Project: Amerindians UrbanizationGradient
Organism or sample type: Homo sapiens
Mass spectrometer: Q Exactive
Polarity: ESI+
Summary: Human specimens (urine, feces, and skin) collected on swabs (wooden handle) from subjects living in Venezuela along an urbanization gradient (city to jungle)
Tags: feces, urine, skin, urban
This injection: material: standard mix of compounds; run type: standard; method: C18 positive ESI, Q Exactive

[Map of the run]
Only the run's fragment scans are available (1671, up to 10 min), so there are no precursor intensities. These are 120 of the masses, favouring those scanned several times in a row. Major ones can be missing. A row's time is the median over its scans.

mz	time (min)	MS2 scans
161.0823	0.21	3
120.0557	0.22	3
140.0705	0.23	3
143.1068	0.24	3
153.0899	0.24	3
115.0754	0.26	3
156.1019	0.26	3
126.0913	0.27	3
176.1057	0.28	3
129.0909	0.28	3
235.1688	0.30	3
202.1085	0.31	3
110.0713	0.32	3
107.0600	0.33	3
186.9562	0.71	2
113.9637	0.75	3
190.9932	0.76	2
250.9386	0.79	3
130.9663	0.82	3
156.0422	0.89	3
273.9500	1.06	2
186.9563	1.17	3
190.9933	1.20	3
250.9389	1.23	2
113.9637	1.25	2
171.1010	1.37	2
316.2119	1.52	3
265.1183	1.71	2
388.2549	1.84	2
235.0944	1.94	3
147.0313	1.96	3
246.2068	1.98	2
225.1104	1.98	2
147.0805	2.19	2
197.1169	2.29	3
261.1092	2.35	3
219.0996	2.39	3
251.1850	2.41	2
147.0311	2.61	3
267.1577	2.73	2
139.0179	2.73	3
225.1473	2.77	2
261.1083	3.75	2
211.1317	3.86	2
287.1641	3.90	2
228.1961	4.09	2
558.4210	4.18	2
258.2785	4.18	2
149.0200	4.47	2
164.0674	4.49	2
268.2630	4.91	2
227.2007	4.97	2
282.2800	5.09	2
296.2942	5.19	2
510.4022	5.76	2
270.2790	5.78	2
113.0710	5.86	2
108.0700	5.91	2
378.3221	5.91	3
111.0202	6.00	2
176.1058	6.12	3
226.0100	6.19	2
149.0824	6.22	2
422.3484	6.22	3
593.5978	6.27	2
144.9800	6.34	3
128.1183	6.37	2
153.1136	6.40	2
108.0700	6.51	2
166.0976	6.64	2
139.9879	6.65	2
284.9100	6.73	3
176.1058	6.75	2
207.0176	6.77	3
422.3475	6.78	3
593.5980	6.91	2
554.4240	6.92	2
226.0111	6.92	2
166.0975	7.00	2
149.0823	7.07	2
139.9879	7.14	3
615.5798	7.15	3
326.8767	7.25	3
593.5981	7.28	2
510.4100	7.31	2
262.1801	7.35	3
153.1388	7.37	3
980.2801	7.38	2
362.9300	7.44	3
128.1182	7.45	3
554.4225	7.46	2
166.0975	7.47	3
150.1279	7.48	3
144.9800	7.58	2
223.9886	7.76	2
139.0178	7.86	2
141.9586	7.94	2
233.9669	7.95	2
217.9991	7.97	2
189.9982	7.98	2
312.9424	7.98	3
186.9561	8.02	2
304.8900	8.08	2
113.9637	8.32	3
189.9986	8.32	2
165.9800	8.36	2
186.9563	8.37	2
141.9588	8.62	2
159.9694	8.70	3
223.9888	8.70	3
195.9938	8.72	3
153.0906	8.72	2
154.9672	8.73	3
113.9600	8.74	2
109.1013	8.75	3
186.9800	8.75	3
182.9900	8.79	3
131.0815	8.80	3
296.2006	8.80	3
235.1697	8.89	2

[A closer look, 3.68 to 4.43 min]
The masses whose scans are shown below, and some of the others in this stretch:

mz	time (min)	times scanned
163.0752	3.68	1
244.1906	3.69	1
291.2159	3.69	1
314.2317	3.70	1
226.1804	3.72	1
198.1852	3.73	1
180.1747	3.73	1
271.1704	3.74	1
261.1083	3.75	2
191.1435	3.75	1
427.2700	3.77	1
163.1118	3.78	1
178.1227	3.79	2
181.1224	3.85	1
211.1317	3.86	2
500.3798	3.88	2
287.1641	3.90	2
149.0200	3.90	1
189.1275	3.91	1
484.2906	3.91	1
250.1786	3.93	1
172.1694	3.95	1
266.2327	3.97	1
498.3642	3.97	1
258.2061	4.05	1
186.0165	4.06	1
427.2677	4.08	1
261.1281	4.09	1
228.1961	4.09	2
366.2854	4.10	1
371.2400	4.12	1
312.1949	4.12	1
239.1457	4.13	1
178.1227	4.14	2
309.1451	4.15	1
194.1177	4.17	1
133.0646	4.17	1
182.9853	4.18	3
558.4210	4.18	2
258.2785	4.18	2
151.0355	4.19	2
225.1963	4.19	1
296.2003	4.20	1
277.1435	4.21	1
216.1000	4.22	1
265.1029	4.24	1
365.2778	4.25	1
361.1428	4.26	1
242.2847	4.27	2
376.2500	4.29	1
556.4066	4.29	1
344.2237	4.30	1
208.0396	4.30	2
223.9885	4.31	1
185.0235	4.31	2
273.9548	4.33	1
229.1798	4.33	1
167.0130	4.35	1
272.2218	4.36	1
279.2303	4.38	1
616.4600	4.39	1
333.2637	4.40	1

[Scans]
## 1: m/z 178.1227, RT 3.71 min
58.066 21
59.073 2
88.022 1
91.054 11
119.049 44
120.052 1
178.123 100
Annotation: Ion formula C11H16NO+; adduct and structure open. Estimated probability 1.00. Likely class: Benzene and substituted derivatives.
Peak assignments: 178.123 = C11H16NO+ (precursor) | 119.049 = C8H7O+ (C3H9N lost) | 91.054 = C7H7+ (C4H9NO lost) | 58.066 = C3H8N+
Ranked candidates for C11H16NO [M]+: 31% (3-formylphenyl)methyl-trimethylazanium, C[N+](C)(C)Cc1cccc(C=O)c1 | 27% (2-formylphenyl)methyl-trimethylazanium, C[N+](C)(C)Cc1ccccc1C=O | 16% trimethyl(phenacyl)azanium, C[N+](C)(C)CC(=O)c1ccccc1 | 4% (4-formylphenyl)methyl-trimethylazanium, C[N+](C)(C)Cc1ccc(C=O)cc1 | 22% none of these

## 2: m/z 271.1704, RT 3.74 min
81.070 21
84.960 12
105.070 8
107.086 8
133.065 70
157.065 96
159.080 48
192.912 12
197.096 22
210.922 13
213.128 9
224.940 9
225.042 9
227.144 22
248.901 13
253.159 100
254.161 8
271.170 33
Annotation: Ion formula C18H23O2+; adduct and structure open. Estimated probability 1.00.
Peak assignments: 271.170 = C18H23O2+ (precursor) | 253.159 = C18H21O+ (H2O lost) | 227.144 = C16H19O+ (C2H4O lost) | 213.128 = C15H17O+ (C3H6O lost) | 197.096 = C14H13O+ (C4H10O lost) | 159.080 = C11H11O+ | 157.065 = C11H9O+ | 133.065 = C9H9O+ | 107.086 = C8H11+ | 105.070 = C8H9+ | 81.070 = C6H9+

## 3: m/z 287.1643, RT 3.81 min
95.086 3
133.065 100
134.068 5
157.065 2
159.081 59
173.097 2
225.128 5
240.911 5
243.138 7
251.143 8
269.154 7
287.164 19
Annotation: Ion formula C18H23O3+; adduct and structure open. Estimated probability 1.00.
Peak assignments: 287.164 = C18H23O3+ (precursor) | 269.154 = C18H21O2+ (H2O lost) | 251.143 = C18H19O+ (2 H2O lost) | 243.138 = C16H19O2+ (C2H4O lost) | 225.128 = C16H17O+ (C2H6O2 lost) | 159.081 = C11H11O+ | 133.065 = C9H9O+

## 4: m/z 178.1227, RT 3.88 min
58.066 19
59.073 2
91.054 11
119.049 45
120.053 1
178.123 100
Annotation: Ion formula C11H16NO+; adduct and structure open. Estimated probability 1.00. Likely class: Benzene and substituted derivatives.
Peak assignments: 178.123 = C11H16NO+ (precursor) | 119.049 = C8H7O+ (C3H9N lost) | 91.054 = C7H7+ (C4H9NO lost) | 58.066 = C3H8N+
Ranked candidates for C11H16NO [M]+: 31% (3-formylphenyl)methyl-trimethylazanium, C[N+](C)(C)Cc1cccc(C=O)c1 | 27% (2-formylphenyl)methyl-trimethylazanium, C[N+](C)(C)Cc1ccccc1C=O | 16% trimethyl(phenacyl)azanium, C[N+](C)(C)CC(=O)c1ccccc1 | 4% (4-formylphenyl)methyl-trimethylazanium, C[N+](C)(C)Cc1ccc(C=O)cc1 | 22% none of these

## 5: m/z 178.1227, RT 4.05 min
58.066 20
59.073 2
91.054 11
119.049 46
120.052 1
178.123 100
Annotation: Ion formula C11H16NO+; adduct and structure open. Estimated probability 1.00. Likely class: Benzene and substituted derivatives.
Peak assignments: 178.123 = C11H16NO+ (precursor) | 119.049 = C8H7O+ (C3H9N lost) | 91.054 = C7H7+ (C4H9NO lost) | 58.066 = C3H8N+
Ranked candidates for C11H16NO [M]+: 31% (3-formylphenyl)methyl-trimethylazanium, C[N+](C)(C)Cc1cccc(C=O)c1 | 27% (2-formylphenyl)methyl-trimethylazanium, C[N+](C)(C)Cc1ccccc1C=O | 16% trimethyl(phenacyl)azanium, C[N+](C)(C)CC(=O)c1ccccc1 | 4% (4-formylphenyl)methyl-trimethylazanium, C[N+](C)(C)Cc1ccc(C=O)cc1 | 22% none of these

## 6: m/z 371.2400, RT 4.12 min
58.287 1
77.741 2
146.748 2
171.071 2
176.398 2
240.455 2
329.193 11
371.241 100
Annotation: Likely formula C18H36O6 ([M+Na]+, ion C18H36NaO6+). This ion alone may not settle the call. Estimated probability 0.92.
Peak assignments: 371.241 = C18H36NaO6+ (precursor) | 329.193 = C15H30NaO6+ (C3H6 lost)

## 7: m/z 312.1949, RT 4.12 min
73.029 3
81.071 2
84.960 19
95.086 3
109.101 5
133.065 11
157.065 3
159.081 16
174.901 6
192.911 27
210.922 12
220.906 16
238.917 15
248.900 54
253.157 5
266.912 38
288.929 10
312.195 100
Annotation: By mass alone: 109.101 C8H13+, 95.086 C7H11+.

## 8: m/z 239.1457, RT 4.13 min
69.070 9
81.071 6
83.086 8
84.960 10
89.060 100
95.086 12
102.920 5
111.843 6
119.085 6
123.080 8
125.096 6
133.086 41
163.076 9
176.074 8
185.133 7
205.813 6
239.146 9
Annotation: By mass alone: 125.096 C8H13O+, 95.086 C7H11+, 83.086 C6H11+, 81.071 C6H9+, 69.070 C5H9+.

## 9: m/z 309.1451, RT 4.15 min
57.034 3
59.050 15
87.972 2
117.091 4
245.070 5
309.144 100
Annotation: Tentative composition C15H21N2O5+. The call may need more than this one scan. Estimated probability 0.63.
Peak assignments: 309.144 = C15H21N2O5+ (precursor) | 245.070 = C13H11NO4+• | 117.091 = C6H13O2+ | 59.050 = C3H7O+ | 57.034 = C3H5O+

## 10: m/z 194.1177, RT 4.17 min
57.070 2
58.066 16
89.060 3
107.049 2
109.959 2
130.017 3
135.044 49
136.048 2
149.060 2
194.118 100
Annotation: Tentatively (4-carboxyphenyl)methyl-trimethylazanium, C[N+](C)(C)Cc1ccc(C(=O)O)cc1 (C11H16NO2, [M]+). Estimated probability 0.57.
Peak assignments: 194.118 = C11H16NO2+ (precursor) | 135.044 = C8H7O2+ (C3H9N lost) | 107.049 = C7H7O+ (C4H9NO lost) | 58.066 = C3H8N+
Ranked candidates for C11H16NO2 [M]+: 57% (4-carboxyphenyl)methyl-trimethylazanium, C[N+](C)(C)Cc1ccc(C(=O)O)cc1 | 6% (3-carboxyphenyl)methyl-trimethylazanium, C[N+](C)(C)Cc1cccc(C(=O)O)c1 | 37% none of these

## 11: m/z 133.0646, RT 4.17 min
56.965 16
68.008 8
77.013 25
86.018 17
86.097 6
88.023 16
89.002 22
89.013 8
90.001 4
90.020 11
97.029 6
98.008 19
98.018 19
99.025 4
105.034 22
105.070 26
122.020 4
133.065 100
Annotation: Neutral losses: CO to 105.070, C2H4 to 105.034. By mass alone: 105.070 C8H9+, 86.097 C5H12N+. Often a marker: 86.097 (leucine or isoleucine immonium); isomers are possible.

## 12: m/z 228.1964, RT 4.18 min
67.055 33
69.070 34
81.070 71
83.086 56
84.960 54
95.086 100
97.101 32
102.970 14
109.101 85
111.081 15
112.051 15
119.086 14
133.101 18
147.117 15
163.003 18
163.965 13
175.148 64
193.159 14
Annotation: Ion formula C13H26NO2+; adduct and structure open. Estimated probability 1.00.
Peak assignments: 193.159 = C13H21O+ (H2O + NH3 lost) | 175.148 = C13H19+ (2 H2O + NH3 lost) | 147.117 = C11H15+ | 133.101 = C10H13+ | 119.086 = C9H11+ | 111.081 = C7H11O+ | 109.101 = C8H13+ | 97.101 = C7H13+ | 95.086 = C7H11+ | 83.086 = C6H11+ | 81.070 = C6H9+ | 69.070 = C5H9+ | 67.055 = C5H7+

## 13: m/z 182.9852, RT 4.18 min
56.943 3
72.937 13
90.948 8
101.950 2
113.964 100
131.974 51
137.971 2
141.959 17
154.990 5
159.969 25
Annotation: Likely inorganic or metal-containing ion. Estimated probability 0.80.

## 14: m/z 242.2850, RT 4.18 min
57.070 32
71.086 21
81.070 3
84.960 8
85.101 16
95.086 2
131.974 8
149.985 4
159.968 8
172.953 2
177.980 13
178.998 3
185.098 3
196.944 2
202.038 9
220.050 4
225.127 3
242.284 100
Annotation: Ion formula C16H36N+; adduct and structure open. A better scan would help confirm this. Estimated probability 0.98.
Peak assignments: 242.284 = C16H36N+ (precursor) | 85.101 = C6H13+ | 71.086 = C5H11+ | 57.070 = C4H9+

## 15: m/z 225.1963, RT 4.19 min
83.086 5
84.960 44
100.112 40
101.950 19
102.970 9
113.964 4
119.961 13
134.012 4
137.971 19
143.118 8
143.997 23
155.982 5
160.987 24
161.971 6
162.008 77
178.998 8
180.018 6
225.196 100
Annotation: Ion formula C13H25N2O+; adduct and structure open. Some main peaks are unassigned, so the spectrum may be mixed.

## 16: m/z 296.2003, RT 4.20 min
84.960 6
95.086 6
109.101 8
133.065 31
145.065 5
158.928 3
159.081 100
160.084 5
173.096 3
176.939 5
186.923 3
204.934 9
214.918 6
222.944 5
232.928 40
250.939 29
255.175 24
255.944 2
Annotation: Tentative composition C20H26NO+. Estimated probability 0.76.
Peak assignments: 255.175 = C18H23O+ (C2H3N lost) | 159.081 = C11H11O+ | 145.065 = C10H9O+ | 133.065 = C9H9O+ | 109.101 = C8H13+ | 95.086 = C7H11+

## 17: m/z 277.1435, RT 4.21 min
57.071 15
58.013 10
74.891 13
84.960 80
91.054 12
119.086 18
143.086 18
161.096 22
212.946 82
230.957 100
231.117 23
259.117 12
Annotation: Ion formula C16H21O4+; adduct and structure open. A better scan would help confirm this.

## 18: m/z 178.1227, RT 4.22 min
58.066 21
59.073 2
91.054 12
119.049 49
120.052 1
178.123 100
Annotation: Ion formula C11H16NO+; adduct and structure open. Estimated probability 1.00. Likely class: Benzene and substituted derivatives.
Peak assignments: 178.123 = C11H16NO+ (precursor) | 119.049 = C8H7O+ (C3H9N lost) | 91.054 = C7H7+ (C4H9NO lost) | 58.066 = C3H8N+

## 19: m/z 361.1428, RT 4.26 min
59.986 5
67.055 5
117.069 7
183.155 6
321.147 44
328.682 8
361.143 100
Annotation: By mass alone: 117.069 C9H9+, 67.055 C5H7+.

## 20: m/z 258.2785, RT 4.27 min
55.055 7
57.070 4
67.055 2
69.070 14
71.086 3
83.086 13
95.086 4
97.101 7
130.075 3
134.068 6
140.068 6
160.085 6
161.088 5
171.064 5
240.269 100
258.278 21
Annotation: Likely formula C16H35NO ([M+H]+, ion C16H36NO+). Estimated probability 0.96.
Peak assignments: 258.278 = C16H36NO+ (precursor) | 240.269 = C16H34N+ (H2O lost) | 97.101 = C7H13+ | 83.086 = C6H11+ | 69.070 = C5H9+ | 57.070 = C4H9+ | 55.055 = C4H7+
Ranked candidates for C16H35NO [M+H]+: 22% 1-aminohexadecan-2-ol, CCCCCCCCCCCCCCC(O)CN | 3% CCCCCCCCCCCCC(O)CCCN (in silico) | 75% none of these

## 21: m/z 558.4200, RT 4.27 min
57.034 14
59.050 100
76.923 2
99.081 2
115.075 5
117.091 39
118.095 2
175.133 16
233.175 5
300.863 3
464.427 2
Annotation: C27H56O10, seen as [M+NH4]+; assigned to PPG (9), CC(O)COC(C)COC(C)COC(C)COC(C)COC(C)COC(C)COC(C)COC(C)CO. Estimated probability 0.97. Likely class: Organooxygen compounds.
Peak assignments: 233.175 = C12H25O4+ | 175.133 = C9H19O3+ | 117.091 = C6H13O2+ | 115.075 = C6H11O2+ | 59.050 = C3H7O+ | 57.034 = C3H5O+
Ranked candidates for C27H56O10 [M+NH4]+: 97% PPG (9), CC(O)COC(C)COC(C)COC(C)COC(C)COC(C)COC(C)COC(C)COC(C)CO | 3% none of these

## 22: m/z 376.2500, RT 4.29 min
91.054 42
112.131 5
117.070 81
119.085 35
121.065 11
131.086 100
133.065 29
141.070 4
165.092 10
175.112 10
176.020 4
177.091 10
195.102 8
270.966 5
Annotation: Candidate ion formulas, none certain: C22H34NO4+ 0.46. By mass alone: 165.092 C10H13O2+, 131.086 C10H11+, 121.065 C8H9O+, 119.085 C9H11+, 117.070 C9H9+, 91.054 C7H7+. Often a marker: 91.054 (benzyl or tropylium); isomers are possible.

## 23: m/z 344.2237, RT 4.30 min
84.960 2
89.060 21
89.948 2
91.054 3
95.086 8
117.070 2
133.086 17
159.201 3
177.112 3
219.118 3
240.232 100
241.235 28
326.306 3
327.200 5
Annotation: By mass alone: 95.086 C7H11+, 89.060 C4H9O2+. Often a marker: 89.060 (polyethylene glycol unit); isomers are possible.

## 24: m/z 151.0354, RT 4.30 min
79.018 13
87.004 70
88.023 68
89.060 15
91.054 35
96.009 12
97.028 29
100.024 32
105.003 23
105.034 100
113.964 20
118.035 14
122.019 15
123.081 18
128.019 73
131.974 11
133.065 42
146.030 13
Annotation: No confident match or formula.

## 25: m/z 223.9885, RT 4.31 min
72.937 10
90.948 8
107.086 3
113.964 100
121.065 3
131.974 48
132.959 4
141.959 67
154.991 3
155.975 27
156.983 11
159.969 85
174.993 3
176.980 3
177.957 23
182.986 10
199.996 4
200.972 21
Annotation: Likely inorganic or metal-containing ion. Estimated probability 0.80.

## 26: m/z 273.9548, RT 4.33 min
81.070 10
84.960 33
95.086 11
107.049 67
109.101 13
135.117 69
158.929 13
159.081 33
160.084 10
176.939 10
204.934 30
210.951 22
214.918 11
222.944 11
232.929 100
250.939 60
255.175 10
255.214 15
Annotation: Likely inorganic or metal-containing ion. A better scan would help confirm this. Estimated probability 0.78.

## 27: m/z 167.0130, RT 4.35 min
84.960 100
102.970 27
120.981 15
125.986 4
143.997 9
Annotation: Likely inorganic or metal-containing ion. Estimated probability 0.80.

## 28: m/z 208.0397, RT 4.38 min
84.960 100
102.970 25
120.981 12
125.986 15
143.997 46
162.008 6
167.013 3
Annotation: Probably not a sample metabolite as such: calcium adduct ion, CaC7H10N3O2+. Estimated probability 0.80.

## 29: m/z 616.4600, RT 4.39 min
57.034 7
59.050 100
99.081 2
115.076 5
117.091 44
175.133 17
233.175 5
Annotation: [M+NH4]+ of C30H62O11, probably PPG (10), CC(O)COC(C)COC(C)COC(C)COC(C)COC(C)COC(C)COC(C)COC(C)COC(C)CO. Estimated probability 0.81. Likely class: Organooxygen compounds.
Peak assignments: 233.175 = C12H25O4+ | 175.133 = C9H19O3+ | 117.091 = C6H13O2+ | 115.076 = C6H11O2+ | 59.050 = C3H7O+ | 57.034 = C3H5O+
Ranked candidates for C30H62O11 [M+NH4]+: 81% PPG (10), CC(O)COC(C)COC(C)COC(C)COC(C)COC(C)COC(C)COC(C)COC(C)COC(C)CO | 6% CC(O)COC(C)COC(C)COC(C)COC(C)COCC(C)OCC(C)OCC(C)OCC(C)OCC(C)O | 13% none of these

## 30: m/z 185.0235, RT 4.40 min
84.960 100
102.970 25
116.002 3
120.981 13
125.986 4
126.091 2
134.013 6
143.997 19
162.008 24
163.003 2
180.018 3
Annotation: Probably not a sample metabolite as such: calcium adduct ion, CaC5H9N2O3+. Estimated probability 0.93.

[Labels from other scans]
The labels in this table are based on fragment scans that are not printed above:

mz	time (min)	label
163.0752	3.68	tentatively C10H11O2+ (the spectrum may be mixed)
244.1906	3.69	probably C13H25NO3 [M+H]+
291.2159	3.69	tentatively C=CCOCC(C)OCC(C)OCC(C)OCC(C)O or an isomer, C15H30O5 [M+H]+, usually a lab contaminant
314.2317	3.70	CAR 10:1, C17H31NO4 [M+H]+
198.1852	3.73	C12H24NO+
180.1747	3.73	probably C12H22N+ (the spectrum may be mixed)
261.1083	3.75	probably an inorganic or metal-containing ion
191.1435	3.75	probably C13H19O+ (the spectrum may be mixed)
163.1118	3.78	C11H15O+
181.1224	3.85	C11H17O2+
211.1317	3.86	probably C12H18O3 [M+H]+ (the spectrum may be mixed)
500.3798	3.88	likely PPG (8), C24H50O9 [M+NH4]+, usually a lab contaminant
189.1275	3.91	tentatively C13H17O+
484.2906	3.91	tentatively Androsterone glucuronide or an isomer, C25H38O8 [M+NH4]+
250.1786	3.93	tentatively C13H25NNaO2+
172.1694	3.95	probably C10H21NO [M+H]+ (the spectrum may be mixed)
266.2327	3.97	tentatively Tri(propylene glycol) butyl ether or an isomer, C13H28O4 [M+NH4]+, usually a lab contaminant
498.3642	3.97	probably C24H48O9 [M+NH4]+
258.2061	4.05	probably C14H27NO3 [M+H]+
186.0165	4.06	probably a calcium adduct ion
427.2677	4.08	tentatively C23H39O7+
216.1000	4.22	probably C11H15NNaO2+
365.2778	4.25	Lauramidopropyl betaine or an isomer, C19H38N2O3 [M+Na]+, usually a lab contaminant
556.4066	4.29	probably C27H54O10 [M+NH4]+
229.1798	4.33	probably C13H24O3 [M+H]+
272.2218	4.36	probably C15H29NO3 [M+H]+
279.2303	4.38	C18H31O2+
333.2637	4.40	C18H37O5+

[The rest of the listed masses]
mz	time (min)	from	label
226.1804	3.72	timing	probably [M+H-H2O]+ of the molecule that gives 244.1906 (C13H25NO3)
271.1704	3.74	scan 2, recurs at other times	C18H23O2+ (perhaps background, or a peak's tail)
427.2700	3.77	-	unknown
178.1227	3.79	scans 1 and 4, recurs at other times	C11H16NO+ (perhaps background, or a peak's tail)
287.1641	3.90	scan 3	C18H23O3+
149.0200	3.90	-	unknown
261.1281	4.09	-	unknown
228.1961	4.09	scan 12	C13H26NO2+
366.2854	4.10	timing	probably [M+NH4]+ of the molecule that gives 371.2400 (C18H36O6)
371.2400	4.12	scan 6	probably C18H36O6 [M+Na]+
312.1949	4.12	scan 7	unknown
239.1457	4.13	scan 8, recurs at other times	unknown (perhaps background, or a peak's tail)
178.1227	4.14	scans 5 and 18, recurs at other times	C11H16NO+ (perhaps background, or a peak's tail)
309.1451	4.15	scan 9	tentatively C15H21N2O5+
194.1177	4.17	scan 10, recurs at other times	tentatively (4-carboxyphenyl)methyl-trimethylazanium, C11H16NO2 [M]+, usually a lab contaminant (perhaps background, or a peak's tail)
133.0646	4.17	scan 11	unknown
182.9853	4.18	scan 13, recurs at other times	probably an inorganic or metal-containing ion (perhaps background, or a peak's tail)
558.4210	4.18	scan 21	PPG (9), C27H56O10 [M+NH4]+, usually a lab contaminant
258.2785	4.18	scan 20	probably C16H35NO [M+H]+
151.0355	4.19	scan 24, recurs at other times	unknown (perhaps background, or a peak's tail)
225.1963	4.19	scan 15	probably C13H25N2O+ (the spectrum may be mixed)
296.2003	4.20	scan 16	tentatively C20H26NO+
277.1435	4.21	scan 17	probably C16H21O4+
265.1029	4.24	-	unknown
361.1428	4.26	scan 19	unknown
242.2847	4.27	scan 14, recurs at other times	probably C16H36N+ (perhaps background, or a peak's tail)
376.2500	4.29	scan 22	unknown
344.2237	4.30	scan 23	unknown
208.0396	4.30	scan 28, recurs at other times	probably a calcium adduct ion (perhaps background, or a peak's tail)
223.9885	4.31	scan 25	probably an inorganic or metal-containing ion
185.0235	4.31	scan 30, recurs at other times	probably a calcium adduct ion (perhaps background, or a peak's tail)
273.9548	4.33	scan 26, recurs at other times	probably an inorganic or metal-containing ion (perhaps background, or a peak's tail)
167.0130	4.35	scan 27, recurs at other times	probably an inorganic or metal-containing ion (perhaps background, or a peak's tail)
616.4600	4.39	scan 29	likely PPG (10), C30H62O11 [M+NH4]+, usually a lab contaminant

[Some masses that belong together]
- At 3.69 min, 2 masses probably come from one molecule, C13H25NO3: 244.1906 [M+H]+ and 226.1804 [M+H-H2O]+.
- At 4.12 min, 2 masses probably come from one molecule, C18H36O6: 371.2400 [M+Na]+ and 366.2854 [M+NH4]+.